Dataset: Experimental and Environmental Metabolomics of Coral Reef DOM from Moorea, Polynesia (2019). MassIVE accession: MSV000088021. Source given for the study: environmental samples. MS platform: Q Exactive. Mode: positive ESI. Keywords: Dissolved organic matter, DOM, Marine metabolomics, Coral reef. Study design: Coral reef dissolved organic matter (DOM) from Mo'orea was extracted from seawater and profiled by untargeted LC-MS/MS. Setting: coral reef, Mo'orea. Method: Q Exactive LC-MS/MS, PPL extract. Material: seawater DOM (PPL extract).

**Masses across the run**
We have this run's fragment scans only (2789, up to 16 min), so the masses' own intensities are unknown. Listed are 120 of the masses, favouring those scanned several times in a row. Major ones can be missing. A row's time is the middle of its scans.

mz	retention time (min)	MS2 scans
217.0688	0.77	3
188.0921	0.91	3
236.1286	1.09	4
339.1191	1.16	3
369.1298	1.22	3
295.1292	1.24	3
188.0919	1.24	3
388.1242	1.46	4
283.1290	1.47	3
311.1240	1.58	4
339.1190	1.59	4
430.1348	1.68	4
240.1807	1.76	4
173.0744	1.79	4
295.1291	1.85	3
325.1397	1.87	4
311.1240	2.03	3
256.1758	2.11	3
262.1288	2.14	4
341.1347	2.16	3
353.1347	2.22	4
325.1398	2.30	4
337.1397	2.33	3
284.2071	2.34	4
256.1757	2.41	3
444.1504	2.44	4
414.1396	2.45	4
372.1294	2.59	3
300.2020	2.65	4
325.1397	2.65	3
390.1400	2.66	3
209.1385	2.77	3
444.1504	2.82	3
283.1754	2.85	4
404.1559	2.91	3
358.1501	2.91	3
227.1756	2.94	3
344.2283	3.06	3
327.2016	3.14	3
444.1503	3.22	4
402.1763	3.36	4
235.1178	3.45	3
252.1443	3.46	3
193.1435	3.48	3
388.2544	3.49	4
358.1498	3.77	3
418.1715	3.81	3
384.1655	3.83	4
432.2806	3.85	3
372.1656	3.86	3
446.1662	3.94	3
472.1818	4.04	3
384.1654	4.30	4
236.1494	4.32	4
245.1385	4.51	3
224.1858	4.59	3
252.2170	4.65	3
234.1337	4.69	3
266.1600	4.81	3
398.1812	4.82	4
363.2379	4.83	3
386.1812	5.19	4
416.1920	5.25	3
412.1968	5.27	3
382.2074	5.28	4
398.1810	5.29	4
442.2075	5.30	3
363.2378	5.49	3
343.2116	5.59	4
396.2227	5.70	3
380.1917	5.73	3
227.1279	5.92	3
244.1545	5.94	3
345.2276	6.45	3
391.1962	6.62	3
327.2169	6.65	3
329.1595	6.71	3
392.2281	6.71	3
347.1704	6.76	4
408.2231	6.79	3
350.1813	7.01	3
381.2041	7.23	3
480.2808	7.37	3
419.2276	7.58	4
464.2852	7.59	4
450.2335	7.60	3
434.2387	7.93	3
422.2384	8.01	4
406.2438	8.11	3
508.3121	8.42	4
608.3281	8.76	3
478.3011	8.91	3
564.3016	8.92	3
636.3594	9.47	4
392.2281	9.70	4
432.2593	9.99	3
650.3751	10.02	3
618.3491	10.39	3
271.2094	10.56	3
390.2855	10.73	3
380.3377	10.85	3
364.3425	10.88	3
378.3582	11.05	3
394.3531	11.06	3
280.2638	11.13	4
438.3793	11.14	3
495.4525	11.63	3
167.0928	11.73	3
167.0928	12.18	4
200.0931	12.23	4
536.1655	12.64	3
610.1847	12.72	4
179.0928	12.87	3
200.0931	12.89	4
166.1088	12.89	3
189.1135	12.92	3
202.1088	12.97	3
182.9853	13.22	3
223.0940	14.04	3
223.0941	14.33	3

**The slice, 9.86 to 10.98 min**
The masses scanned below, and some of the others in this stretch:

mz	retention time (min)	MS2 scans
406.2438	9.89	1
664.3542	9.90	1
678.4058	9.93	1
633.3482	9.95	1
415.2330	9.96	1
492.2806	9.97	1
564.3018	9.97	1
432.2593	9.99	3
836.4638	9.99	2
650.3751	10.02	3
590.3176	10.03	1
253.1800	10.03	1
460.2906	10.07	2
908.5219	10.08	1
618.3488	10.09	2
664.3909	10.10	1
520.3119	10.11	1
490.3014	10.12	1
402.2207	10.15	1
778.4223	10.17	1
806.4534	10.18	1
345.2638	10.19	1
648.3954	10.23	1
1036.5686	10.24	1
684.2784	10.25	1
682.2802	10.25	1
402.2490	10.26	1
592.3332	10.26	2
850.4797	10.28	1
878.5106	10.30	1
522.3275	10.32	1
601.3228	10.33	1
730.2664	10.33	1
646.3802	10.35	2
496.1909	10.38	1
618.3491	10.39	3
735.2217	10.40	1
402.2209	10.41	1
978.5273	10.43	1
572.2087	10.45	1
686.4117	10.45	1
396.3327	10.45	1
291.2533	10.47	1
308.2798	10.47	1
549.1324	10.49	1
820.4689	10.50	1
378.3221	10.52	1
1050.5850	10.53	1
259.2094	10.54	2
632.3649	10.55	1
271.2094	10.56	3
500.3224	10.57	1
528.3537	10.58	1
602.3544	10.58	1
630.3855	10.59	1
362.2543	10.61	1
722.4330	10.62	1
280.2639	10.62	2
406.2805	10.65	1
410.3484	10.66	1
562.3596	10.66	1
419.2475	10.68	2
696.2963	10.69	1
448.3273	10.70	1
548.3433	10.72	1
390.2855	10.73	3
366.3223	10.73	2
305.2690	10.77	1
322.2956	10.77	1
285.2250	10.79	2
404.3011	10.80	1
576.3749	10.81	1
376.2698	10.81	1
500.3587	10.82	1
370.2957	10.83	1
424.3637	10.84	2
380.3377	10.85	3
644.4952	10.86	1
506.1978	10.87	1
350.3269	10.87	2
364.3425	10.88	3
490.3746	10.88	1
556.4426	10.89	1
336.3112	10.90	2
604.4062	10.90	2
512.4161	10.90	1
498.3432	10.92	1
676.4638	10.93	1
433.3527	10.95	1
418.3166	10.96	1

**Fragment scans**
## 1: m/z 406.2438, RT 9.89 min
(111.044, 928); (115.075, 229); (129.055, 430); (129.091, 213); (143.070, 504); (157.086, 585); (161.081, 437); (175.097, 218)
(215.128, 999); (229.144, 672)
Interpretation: Ion C19H36NO8+, likely [M+NH4]+ of C19H32O8; structure open.
Peak assignments: 111.044: C6H7O2+; 115.075: C6H11O2+; 129.091: C7H13O2+; 143.070: C7H11O3+; 157.086: C8H13O3+; 161.081: C7H13O4+; 175.097: C8H15O4+; 215.128: C11H19O4+; 229.144: C12H21O4+

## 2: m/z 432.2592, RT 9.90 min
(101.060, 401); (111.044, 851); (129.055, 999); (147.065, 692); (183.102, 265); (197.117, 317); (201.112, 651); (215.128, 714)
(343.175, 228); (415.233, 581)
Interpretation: Ion C21H38NO8+, likely [M+NH4]+ of C21H34O8; structure open.
Peak assignments: 101.060: C5H9O2+; 111.044: C6H7O2+; 183.102: C10H15O3+; 197.117: C11H17O3+; 201.112: C10H17O4+; 215.128: C11H19O4+; 343.175: C17H27O7+ (loss of C4H11NO); 415.233: C21H35O8+ (loss of NH3)

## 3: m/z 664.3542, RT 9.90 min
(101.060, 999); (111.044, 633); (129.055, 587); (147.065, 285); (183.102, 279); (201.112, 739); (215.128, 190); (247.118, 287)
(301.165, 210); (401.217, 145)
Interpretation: Ion C31H54NO14+, likely [M+NH4]+ of C31H50O14; structure open. Class: Carboxylic acids and derivatives.
Peak assignments: 101.060: C5H9O2+; 111.044: C6H7O2+; 183.102: C10H15O3+; 201.112: C10H17O4+; 215.128: C11H19O4+; 247.118: C11H19O6+; 301.165: C15H25O6+; 401.217: C20H33O8+

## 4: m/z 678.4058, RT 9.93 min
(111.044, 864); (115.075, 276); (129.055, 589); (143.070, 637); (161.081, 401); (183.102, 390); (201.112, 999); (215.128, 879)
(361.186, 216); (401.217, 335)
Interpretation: Ion C33H60NO13+, likely [M+NH4]+ of C33H56O13; structure open.
Peak assignments: 111.044: C6H7O2+; 115.075: C6H11O2+; 143.070: C7H11O3+; 161.081: C7H13O4+; 183.102: C10H15O3+; 201.112: C10H17O4+; 215.128: C11H19O4+; 361.186: C17H29O8+; 401.217: C20H33O8+

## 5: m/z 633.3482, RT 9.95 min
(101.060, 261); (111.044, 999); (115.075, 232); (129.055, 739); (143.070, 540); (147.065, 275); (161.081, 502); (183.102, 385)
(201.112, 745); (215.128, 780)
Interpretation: Ion C31H53O13+, likely [M+H]+ of C31H52O13; structure open.
Peak assignments: 101.060: C5H9O2+; 111.044: C6H7O2+; 115.075: C6H11O2+; 143.070: C7H11O3+; 161.081: C7H13O4+; 183.102: C10H15O3+; 201.112: C10H17O4+; 215.128: C11H19O4+

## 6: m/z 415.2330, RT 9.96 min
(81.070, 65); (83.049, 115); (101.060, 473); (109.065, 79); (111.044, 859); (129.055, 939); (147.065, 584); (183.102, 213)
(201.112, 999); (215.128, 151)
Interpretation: Elutes with scan 2, and the two masses fit one molecule, C21H34O8, as [M+NH4]+ there and [M+H]+ here. The ion is then C21H35O8+.
Peak assignments: 81.070: C6H9+; 83.049: C5H7O+; 101.060: C5H9O2+; 109.065: C7H9O+; 111.044: C6H7O2+; 183.102: C10H15O3+; 201.112: C10H17O4+; 215.128: C11H19O4+

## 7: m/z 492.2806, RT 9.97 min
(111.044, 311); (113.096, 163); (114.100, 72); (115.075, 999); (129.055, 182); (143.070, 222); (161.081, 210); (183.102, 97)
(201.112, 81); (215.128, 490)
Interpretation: Ion C23H42NO10+, likely [M+NH4]+ of C23H38O10; structure open. Class: Carboxylic acids and derivatives.
Peak assignments: 111.044: C6H7O2+; 113.096: C7H13O+; 115.075: C6H11O2+; 143.070: C7H11O3+; 161.081: C7H13O4+; 183.102: C10H15O3+; 201.112: C10H17O4+; 215.128: C11H19O4+

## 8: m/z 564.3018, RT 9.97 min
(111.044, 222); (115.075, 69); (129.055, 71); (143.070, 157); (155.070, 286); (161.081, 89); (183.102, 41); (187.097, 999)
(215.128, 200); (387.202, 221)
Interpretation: Ion C26H46NO12+, likely [M+NH4]+ of C26H42O12; structure open. Class: Carboxylic acids and derivatives.
Peak assignments: 111.044: C6H7O2+; 115.075: C6H11O2+; 143.070: C7H11O3+; 155.070: C8H11O3+; 161.081: C7H13O4+; 183.102: C10H15O3+; 187.097: C9H15O4+; 215.128: C11H19O4+; 387.202: C19H31O8+

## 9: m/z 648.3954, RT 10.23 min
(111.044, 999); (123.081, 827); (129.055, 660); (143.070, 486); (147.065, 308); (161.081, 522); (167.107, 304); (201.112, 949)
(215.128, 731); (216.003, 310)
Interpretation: Ion C32H58NO12+, likely [M+NH4]+ of C32H54O12; structure open.
Peak assignments: 111.044: C6H7O2+; 123.081: C8H11O+; 143.070: C7H11O3+; 161.081: C7H13O4+; 167.107: C10H15O2+; 201.112: C10H17O4+; 215.128: C11H19O4+

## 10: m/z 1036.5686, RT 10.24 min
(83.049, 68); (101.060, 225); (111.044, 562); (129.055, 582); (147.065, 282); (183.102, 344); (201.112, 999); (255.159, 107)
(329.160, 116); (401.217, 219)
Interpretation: Ion C50H86NO21+, likely [M+NH4]+ of C50H82O21; structure open.
Peak assignments: 83.049: C5H7O+; 101.060: C5H9O2+; 111.044: C6H7O2+; 183.102: C10H15O3+; 201.112: C10H17O4+; 255.159: C14H23O4+; 329.160: C16H25O7+; 401.217: C20H33O8+

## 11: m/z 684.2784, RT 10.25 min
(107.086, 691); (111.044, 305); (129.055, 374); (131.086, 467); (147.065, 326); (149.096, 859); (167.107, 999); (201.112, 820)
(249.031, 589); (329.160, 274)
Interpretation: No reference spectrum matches. Candidate ion formulas, none certain: C37H43NNaO10+ 0.24. Fragments with one fitting formula: 167.107 C10H15O2+, 149.096 C10H13O+, 131.086 C10H11+, 111.044 C6H7O2+, 107.086 C8H11+.

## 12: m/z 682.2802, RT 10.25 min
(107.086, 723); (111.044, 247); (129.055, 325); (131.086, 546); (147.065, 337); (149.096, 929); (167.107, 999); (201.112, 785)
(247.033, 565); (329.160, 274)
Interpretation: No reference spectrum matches. Candidate ion formulas, none certain: C35H44N3O9S+ 0.15. Fragments with one fitting formula: 167.107 C10H15O2+, 149.096 C10H13O+, 131.086 C10H11+, 111.044 C6H7O2+, 107.086 C8H11+.

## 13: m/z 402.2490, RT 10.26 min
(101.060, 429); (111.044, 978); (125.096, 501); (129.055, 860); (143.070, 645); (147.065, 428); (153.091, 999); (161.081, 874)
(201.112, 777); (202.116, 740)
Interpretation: Best ion formula, uncertain: C20H36NO7+.
Peak assignments: 101.060: C5H9O2+; 111.044: C6H7O2+; 125.096: C8H13O+; 143.070: C7H11O3+; 153.091: C9H13O2+; 161.081: C7H13O4+; 201.112: C10H17O4+

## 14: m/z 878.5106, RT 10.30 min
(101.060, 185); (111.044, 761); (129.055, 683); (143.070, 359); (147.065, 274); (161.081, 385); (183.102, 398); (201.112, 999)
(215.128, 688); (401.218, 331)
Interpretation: Best ion formula, uncertain: C43H76NO17+.
Peak assignments: 101.060: C5H9O2+; 111.044: C6H7O2+; 143.070: C7H11O3+; 161.081: C7H13O4+; 183.102: C10H15O3+; 201.112: C10H17O4+; 215.128: C11H19O4+; 401.218: C20H33O8+

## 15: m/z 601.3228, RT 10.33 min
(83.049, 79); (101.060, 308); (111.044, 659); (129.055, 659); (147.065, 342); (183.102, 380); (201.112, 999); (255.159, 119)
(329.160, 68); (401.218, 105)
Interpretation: [M+H]+ of C30H48O12; probably (AA-BD)3 cyclic, O=C1CCCCC(=O)OCCCCOC(=O)CCCCC(=O)OCCCCOC(=O)CCCCC(=O)OCCCCO1 or a near isomer. Class: Carboxylic acids and derivatives.
Candidates for C30H48O12 [M+H]+, with the chance of each: (AA-BD)3 cyclic, O=C1CCCCC(=O)OCCCCOC(=O)CCCCC(=O)OCCCCOC(=O)CCCCC(=O)OCCCCO1 0.40; not listed 0.60
Peak assignments: 83.049: C5H7O+; 101.060: C5H9O2+; 111.044: C6H7O2+; 183.102: C10H15O3+; 201.112: C10H17O4+; 255.159: C14H23O4+; 329.160: C16H25O7+; 401.218: C20H33O8+

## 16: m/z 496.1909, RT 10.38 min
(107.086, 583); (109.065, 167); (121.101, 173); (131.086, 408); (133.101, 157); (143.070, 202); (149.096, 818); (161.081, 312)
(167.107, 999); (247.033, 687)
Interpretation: Best ion formula, uncertain: C22H30N3O10+. The call may need more than this one scan.
Peak assignments: 107.086: C8H11+; 109.065: C7H9O+; 121.101: C9H13+; 131.086: C10H11+; 133.101: C10H13+; 143.070: C7H11O3+; 149.096: C10H13O+; 161.081: C7H13O4+; 167.107: C10H15O2+; 247.033: C8H9NO8+•

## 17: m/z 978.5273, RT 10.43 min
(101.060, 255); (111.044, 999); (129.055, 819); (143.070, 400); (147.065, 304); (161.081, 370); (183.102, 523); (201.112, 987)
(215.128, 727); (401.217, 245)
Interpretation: Ion C47H80NO20+, likely [M+NH4]+ of C47H76O20; structure open.
Peak assignments: 101.060: C5H9O2+; 111.044: C6H7O2+; 143.070: C7H11O3+; 161.081: C7H13O4+; 183.102: C10H15O3+; 201.112: C10H17O4+; 215.128: C11H19O4+; 401.217: C20H33O8+

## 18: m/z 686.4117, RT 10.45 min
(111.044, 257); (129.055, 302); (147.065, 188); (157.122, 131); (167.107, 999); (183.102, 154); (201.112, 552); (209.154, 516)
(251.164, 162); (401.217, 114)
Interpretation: Ion C35H60NO12+, likely [M+NH4]+ of C35H56O12; structure open.
Peak assignments: 111.044: C6H7O2+; 157.122: C9H17O2+; 167.107: C10H15O2+; 183.102: C10H15O3+; 201.112: C10H17O4+; 209.154: C13H21O2+; 251.164: C15H23O3+; 401.217: C20H33O8+

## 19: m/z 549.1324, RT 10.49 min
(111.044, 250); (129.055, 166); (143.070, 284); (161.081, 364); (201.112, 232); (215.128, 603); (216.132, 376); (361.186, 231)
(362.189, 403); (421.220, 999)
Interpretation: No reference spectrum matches. Formula: undetermined. Fragments with one fitting formula: 161.081 C7H13O4+, 143.070 C7H11O3+, 111.044 C6H7O2+.

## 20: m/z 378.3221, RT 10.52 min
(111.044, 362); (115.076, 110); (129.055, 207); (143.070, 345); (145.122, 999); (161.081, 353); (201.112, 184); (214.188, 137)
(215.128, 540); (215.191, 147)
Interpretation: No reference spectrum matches. Candidate ion formulas, none certain: C20H44NO5+ 0.52. If C20H44NO5+: fragment formulas: 201.112 C10H17O4+, 161.081 C7H13O4+, 145.122 C8H17O2+, 143.070 C7H11O3+, 115.076 C6H11O2+, 111.044 C6H7O2+.

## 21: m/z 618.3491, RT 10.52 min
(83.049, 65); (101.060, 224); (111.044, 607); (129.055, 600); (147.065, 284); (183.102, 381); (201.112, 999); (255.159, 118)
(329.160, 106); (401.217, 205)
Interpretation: Elutes with scan 15, and together they fit one molecule, C30H48O12, as [M+H]+ there and [M+NH4]+ here. Likely (AA-BD)3 cyclic, O=C1CCCCC(=O)OCCCCOC(=O)CCCCC(=O)OCCCCOC(=O)CCCCC(=O)OCCCCO1 (C30H48O12, [M+NH4]+). Class: Carboxylic acids and derivatives.
Candidates for C30H48O12 [M+NH4]+, with the chance of each: (AA-BD)3 cyclic, O=C1CCCCC(=O)OCCCCOC(=O)CCCCC(=O)OCCCCOC(=O)CCCCC(=O)OCCCCO1 0.81; not listed 0.19
Peak assignments: 83.049: C5H7O+; 101.060: C5H9O2+; 111.044: C6H7O2+; 183.102: C10H15O3+; 201.112: C10H17O4+; 255.159: C14H23O4+; 329.160: C16H25O7+; 401.217: C20H33O8+

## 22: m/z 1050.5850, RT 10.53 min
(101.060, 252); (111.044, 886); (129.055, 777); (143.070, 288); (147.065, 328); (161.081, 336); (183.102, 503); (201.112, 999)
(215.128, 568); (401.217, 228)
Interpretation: Ion C51H88NO21+, likely [M+NH4]+ of C51H84O21; structure open.
Peak assignments: 101.060: C5H9O2+; 111.044: C6H7O2+; 143.070: C7H11O3+; 161.081: C7H13O4+; 183.102: C10H15O3+; 201.112: C10H17O4+; 215.128: C11H19O4+; 401.217: C20H33O8+

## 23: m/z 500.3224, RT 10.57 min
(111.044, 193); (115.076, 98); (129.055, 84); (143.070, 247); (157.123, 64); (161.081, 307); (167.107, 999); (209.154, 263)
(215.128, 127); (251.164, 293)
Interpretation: Ion C26H46NO8+, likely [M+NH4]+ of C26H42O8; structure open.
Peak assignments: 111.044: C6H7O2+; 115.076: C6H11O2+; 143.070: C7H11O3+; 157.123: C9H17O2+; 161.081: C7H13O4+; 167.107: C10H15O2+; 209.154: C13H21O2+; 215.128: C11H19O4+; 251.164: C15H23O3+

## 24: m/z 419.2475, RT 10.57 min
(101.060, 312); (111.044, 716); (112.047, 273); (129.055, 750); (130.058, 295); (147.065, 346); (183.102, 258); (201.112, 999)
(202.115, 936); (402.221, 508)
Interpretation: Reads as magnesium adduct ion (MgC17H37N3O7+).

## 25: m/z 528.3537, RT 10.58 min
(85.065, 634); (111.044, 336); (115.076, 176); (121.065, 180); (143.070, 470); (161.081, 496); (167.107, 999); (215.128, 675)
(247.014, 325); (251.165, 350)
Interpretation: Best ion formula, uncertain: C28H50NO8+. Another ion of the same compound would help confirm this.
Peak assignments: 85.065: C5H9O+; 111.044: C6H7O2+; 115.076: C6H11O2+; 121.065: C8H9O+; 143.070: C7H11O3+; 161.081: C7H13O4+; 167.107: C10H15O2+; 215.128: C11H19O4+; 251.165: C15H23O3+

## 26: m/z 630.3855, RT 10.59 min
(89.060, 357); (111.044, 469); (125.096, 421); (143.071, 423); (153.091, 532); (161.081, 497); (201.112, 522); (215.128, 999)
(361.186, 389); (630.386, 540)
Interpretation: Ion C32H56NO11+, likely [M+NH4]+ of C32H52O11; structure open.
Peak assignments: 89.060: C4H9O2+; 111.044: C6H7O2+; 125.096: C8H13O+; 143.071: C7H11O3+; 153.091: C9H13O2+; 161.081: C7H13O4+; 201.112: C10H17O4+; 215.128: C11H19O4+; 361.186: C17H29O8+; 630.386: C32H56NO11+ (precursor)

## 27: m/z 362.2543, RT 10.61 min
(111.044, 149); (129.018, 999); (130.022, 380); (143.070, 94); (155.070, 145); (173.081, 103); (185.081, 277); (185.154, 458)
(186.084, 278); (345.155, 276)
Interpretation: Ion C18H36NO6+, likely [M+NH4]+ of C18H32O6; structure open. Class: Fatty Acyls. This scan alone may not settle the call.
Peak assignments: 111.044: C6H7O2+; 129.018: C5H5O4+; 143.070: C7H11O3+; 155.070: C8H11O3+; 173.081: C8H13O4+; 185.081: C9H13O4+; 185.154: C11H21O2+

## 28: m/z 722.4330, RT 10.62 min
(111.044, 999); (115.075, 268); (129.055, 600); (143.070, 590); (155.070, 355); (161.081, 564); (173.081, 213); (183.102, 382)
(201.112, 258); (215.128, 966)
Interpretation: Best ion formula, uncertain: C35H64NO14+.
Peak assignments: 111.044: C6H7O2+; 115.075: C6H11O2+; 143.070: C7H11O3+; 155.070: C8H11O3+; 161.081: C7H13O4+; 173.081: C8H13O4+; 183.102: C10H15O3+; 201.112: C10H17O4+; 215.128: C11H19O4+

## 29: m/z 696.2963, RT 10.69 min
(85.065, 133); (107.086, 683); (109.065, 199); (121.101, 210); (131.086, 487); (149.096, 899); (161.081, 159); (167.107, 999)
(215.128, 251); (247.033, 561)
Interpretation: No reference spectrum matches. Formula: undetermined. Fragments with one fitting formula: 161.081 C7H13O4+, 149.096 C10H13O+, 131.086 C10H11+, 121.101 C9H13+, 109.065 C7H9O+, 107.086 C8H11+, 85.065 C5H9O+.

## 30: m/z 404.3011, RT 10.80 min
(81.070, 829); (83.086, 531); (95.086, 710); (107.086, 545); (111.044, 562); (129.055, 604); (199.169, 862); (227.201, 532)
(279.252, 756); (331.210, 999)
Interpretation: Best ion formula, uncertain: C21H42NO6+.
Peak assignments: 81.070: C6H9+; 83.086: C6H11+; 95.086: C7H11+; 107.086: C8H11+; 111.044: C6H7O2+; 199.169: C12H23O2+; 227.201: C14H27O2+

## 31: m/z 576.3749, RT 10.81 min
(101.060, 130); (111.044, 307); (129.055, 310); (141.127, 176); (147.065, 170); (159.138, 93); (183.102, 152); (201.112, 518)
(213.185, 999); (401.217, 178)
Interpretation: Ion C29H54NO10+, likely [M+NH4]+ of C29H50O10; structure open. Class: Carboxylic acids and derivatives.
Peak assignments: 101.060: C5H9O2+; 111.044: C6H7O2+; 141.127: C9H17O+; 159.138: C9H19O2+; 183.102: C10H15O3+; 201.112: C10H17O4+; 213.185: C13H25O2+; 401.217: C20H33O8+

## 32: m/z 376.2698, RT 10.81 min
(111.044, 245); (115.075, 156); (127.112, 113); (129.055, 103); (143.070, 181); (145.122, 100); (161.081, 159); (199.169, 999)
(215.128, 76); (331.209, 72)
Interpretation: Ion formula C19H38NO6+; adduct and structure open.
Peak assignments: 111.044: C6H7O2+; 115.075: C6H11O2+; 127.112: C8H15O+; 143.070: C7H11O3+; 145.122: C8H17O2+; 161.081: C7H13O4+; 199.169: C12H23O2+; 215.128: C11H19O4+

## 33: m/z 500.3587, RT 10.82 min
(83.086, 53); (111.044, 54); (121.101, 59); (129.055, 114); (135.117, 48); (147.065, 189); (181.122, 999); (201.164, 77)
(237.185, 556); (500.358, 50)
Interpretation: Best ion formula, uncertain: C27H50NO7+.
Peak assignments: 83.086: C6H11+; 111.044: C6H7O2+; 121.101: C9H13+; 135.117: C10H15+; 181.122: C11H17O2+; 201.164: C15H21+; 237.185: C15H25O2+; 500.358: C27H50NO7+ (precursor)

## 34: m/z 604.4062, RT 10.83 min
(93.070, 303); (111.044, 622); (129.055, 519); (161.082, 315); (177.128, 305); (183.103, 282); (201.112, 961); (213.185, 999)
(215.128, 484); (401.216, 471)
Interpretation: Ion C31H58NO10+, likely [M+NH4]+ of C31H54O10; structure open.
Peak assignments: 93.070: C7H9+; 111.044: C6H7O2+; 161.082: C7H13O4+; 177.128: C12H17O+; 183.103: C10H15O3+; 201.112: C10H17O4+; 213.185: C13H25O2+; 215.128: C11H19O4+; 401.216: C20H33O8+

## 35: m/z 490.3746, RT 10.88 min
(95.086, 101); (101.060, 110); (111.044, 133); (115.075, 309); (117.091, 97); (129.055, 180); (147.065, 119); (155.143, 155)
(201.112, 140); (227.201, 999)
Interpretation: Best ion formula, uncertain: C26H52NO7+.
Peak assignments: 95.086: C7H11+; 101.060: C5H9O2+; 111.044: C6H7O2+; 115.075: C6H11O2+; 117.091: C6H13O2+; 155.143: C10H19O+; 201.112: C10H17O4+; 227.201: C14H27O2+

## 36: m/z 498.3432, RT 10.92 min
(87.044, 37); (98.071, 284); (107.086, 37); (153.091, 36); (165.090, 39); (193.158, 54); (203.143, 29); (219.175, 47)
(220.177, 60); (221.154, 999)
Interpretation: Ion C27H48NO7+, likely [M+NH4]+ of C27H44O7; structure open. This scan alone may not settle the call.
Peak assignments: 193.158: C13H21O+; 219.175: C15H23O+; 221.154: C14H21O2+

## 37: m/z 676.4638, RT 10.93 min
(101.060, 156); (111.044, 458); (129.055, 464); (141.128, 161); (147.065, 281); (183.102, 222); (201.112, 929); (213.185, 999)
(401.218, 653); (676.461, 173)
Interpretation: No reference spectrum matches. Candidate ion formulas, none certain: C35H66NO11+ 0.79. If right, neutral C35H62O11, [M+NH4]+. If C35H66NO11+: fragment formulas: 401.218 C20H33O8+, 213.185 C13H25O2+, 201.112 C10H17O4+, 183.102 C10H15O3+, 141.128 C9H17O+, 111.044 C6H7O2+, 101.060 C5H9O2+.

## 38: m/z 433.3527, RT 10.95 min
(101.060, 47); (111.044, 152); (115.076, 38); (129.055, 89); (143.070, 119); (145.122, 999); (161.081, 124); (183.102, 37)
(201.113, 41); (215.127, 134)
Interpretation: Ion formula C24H49O6+; adduct and structure open.
Peak assignments: 101.060: C5H9O2+; 111.044: C6H7O2+; 143.070: C7H11O3+; 145.122: C8H17O2+; 161.081: C7H13O4+; 201.113: C10H17O4+; 215.127: C11H19O4+

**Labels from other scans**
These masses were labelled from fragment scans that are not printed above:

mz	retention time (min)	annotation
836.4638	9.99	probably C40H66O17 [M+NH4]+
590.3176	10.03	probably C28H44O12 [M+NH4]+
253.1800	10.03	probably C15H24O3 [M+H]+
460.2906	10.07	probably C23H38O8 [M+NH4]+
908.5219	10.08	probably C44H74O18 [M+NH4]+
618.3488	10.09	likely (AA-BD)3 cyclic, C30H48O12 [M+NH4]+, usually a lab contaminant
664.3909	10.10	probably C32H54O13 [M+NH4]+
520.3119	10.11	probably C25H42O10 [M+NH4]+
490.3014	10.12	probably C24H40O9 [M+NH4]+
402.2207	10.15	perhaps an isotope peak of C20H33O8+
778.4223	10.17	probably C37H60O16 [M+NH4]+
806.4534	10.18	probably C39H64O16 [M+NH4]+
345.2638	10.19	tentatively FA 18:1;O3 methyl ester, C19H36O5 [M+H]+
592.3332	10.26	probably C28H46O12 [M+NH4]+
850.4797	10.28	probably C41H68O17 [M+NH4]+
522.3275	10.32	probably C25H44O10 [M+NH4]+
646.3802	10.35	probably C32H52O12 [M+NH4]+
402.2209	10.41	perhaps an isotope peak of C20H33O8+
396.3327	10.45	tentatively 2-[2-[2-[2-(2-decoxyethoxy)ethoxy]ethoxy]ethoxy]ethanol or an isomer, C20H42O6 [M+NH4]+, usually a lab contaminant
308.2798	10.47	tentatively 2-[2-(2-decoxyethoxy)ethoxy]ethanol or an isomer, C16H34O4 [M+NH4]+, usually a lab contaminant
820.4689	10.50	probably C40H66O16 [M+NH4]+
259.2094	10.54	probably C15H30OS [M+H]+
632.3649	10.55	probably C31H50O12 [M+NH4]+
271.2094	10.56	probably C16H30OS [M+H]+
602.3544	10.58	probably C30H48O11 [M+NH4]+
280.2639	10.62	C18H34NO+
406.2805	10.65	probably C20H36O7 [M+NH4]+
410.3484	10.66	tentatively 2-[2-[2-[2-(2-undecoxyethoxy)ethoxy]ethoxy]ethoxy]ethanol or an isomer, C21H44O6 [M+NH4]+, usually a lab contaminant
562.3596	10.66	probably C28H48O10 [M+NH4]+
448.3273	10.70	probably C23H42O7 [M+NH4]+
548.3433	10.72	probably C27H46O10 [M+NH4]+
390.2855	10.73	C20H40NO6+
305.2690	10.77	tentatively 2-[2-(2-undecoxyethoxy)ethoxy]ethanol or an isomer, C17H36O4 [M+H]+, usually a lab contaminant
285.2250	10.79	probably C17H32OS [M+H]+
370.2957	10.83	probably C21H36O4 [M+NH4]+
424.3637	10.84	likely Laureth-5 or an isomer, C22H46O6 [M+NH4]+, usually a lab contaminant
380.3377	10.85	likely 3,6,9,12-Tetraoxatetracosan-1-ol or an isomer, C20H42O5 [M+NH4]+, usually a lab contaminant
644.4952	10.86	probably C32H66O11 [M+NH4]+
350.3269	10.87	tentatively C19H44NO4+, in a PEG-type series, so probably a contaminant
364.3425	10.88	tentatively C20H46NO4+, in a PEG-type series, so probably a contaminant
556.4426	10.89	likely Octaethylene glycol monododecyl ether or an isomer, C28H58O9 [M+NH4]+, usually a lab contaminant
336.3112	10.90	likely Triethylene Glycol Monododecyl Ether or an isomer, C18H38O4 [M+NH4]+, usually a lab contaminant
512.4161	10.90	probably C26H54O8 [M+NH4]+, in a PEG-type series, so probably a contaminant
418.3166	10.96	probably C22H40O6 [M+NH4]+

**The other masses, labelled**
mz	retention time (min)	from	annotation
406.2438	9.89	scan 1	probably C19H32O8 [M+NH4]+
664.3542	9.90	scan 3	probably C31H50O14 [M+NH4]+
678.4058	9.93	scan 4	probably C33H56O13 [M+NH4]+
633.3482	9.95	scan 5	probably C31H52O13 [M+H]+
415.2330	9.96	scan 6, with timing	probably [M+H]+ of the molecule that gives 432.2593 (C21H34O8)
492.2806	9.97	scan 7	probably C23H38O10 [M+NH4]+
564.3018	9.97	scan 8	probably C26H42O12 [M+NH4]+
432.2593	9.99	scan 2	probably C21H34O8 [M+NH4]+
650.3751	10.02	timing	probably [M+NH4]+ of the molecule that gives 633.3482 (C31H52O13)
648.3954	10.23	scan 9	probably C32H54O12 [M+NH4]+
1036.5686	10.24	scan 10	probably C50H82O21 [M+NH4]+
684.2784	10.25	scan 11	not assigned
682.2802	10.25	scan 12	not assigned
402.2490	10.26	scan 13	tentatively C20H36NO7+
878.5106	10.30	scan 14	tentatively C43H76NO17+
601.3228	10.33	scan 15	likely (AA-BD)3 cyclic or an isomer, C30H48O12 [M+H]+, usually a lab contaminant
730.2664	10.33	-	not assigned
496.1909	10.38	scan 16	tentatively C22H30N3O10+
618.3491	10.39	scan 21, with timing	probably [M+NH4]+ of the molecule that gives 601.3228 (likely (AA-BD)3 cyclic or an isomer), usually a lab contaminant
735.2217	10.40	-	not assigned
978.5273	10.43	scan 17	probably C47H76O20 [M+NH4]+
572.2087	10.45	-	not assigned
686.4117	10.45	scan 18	probably C35H56O12 [M+NH4]+
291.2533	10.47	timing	probably [M+H]+ of the molecule that gives 308.2798 (tentatively 2-[2-(2-decoxyethoxy)ethoxy]ethanol or an isomer), usually a lab contaminant
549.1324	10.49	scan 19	not assigned
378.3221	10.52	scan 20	not assigned
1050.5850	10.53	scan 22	probably C51H84O21 [M+NH4]+
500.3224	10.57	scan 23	probably C26H42O8 [M+NH4]+
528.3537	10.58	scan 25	tentatively C28H50NO8+
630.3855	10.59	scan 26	probably C32H52O11 [M+NH4]+
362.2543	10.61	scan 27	probably C18H32O6 [M+NH4]+
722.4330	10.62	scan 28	tentatively C35H64NO14+
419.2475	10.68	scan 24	probably a magnesium adduct ion
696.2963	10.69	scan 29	not assigned
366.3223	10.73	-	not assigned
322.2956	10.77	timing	probably [M+NH4]+ of the molecule that gives 305.2690 (tentatively 2-[2-(2-undecoxyethoxy)ethoxy]ethanol or an isomer), usually a lab contaminant
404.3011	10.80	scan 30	tentatively C21H42NO6+
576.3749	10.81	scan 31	probably C29H50O10 [M+NH4]+
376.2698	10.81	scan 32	C19H38NO6+
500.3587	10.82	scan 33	tentatively C27H50NO7+
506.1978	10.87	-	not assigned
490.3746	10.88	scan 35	tentatively C26H52NO7+
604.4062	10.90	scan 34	probably C31H54O10 [M+NH4]+
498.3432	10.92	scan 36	probably C27H44O7 [M+NH4]+
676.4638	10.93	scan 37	not assigned
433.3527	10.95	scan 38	C24H49O6+

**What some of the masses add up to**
- At 9.95 min, 2 masses probably come from one molecule, C31H52O13: 633.3482 [M+H]+ and 650.3751 [M+NH4]+.
- At 9.99 min, 2 masses probably come from one molecule, C21H34O8: 432.2593 [M+NH4]+ and 415.2330 [M+H]+.
- At 10.33 min, 2 masses probably come from one molecule, likely (AA-BD)3 cyclic or an isomer (C30H48O12), usually a lab contaminant: 601.3228 [M+H]+ and 618.3491 [M+NH4]+.
- At 10.47 min, 2 masses probably come from one molecule, tentatively 2-[2-(2-decoxyethoxy)ethoxy]ethanol or an isomer (C16H34O4), usually a lab contaminant: 308.2798 [M+NH4]+ and 291.2533 [M+H]+.
- At 10.77 min, 2 masses probably come from one molecule, tentatively 2-[2-(2-undecoxyethoxy)ethoxy]ethanol or an isomer (C17H36O4), usually a lab contaminant: 305.2690 [M+H]+ and 322.2956 [M+NH4]+.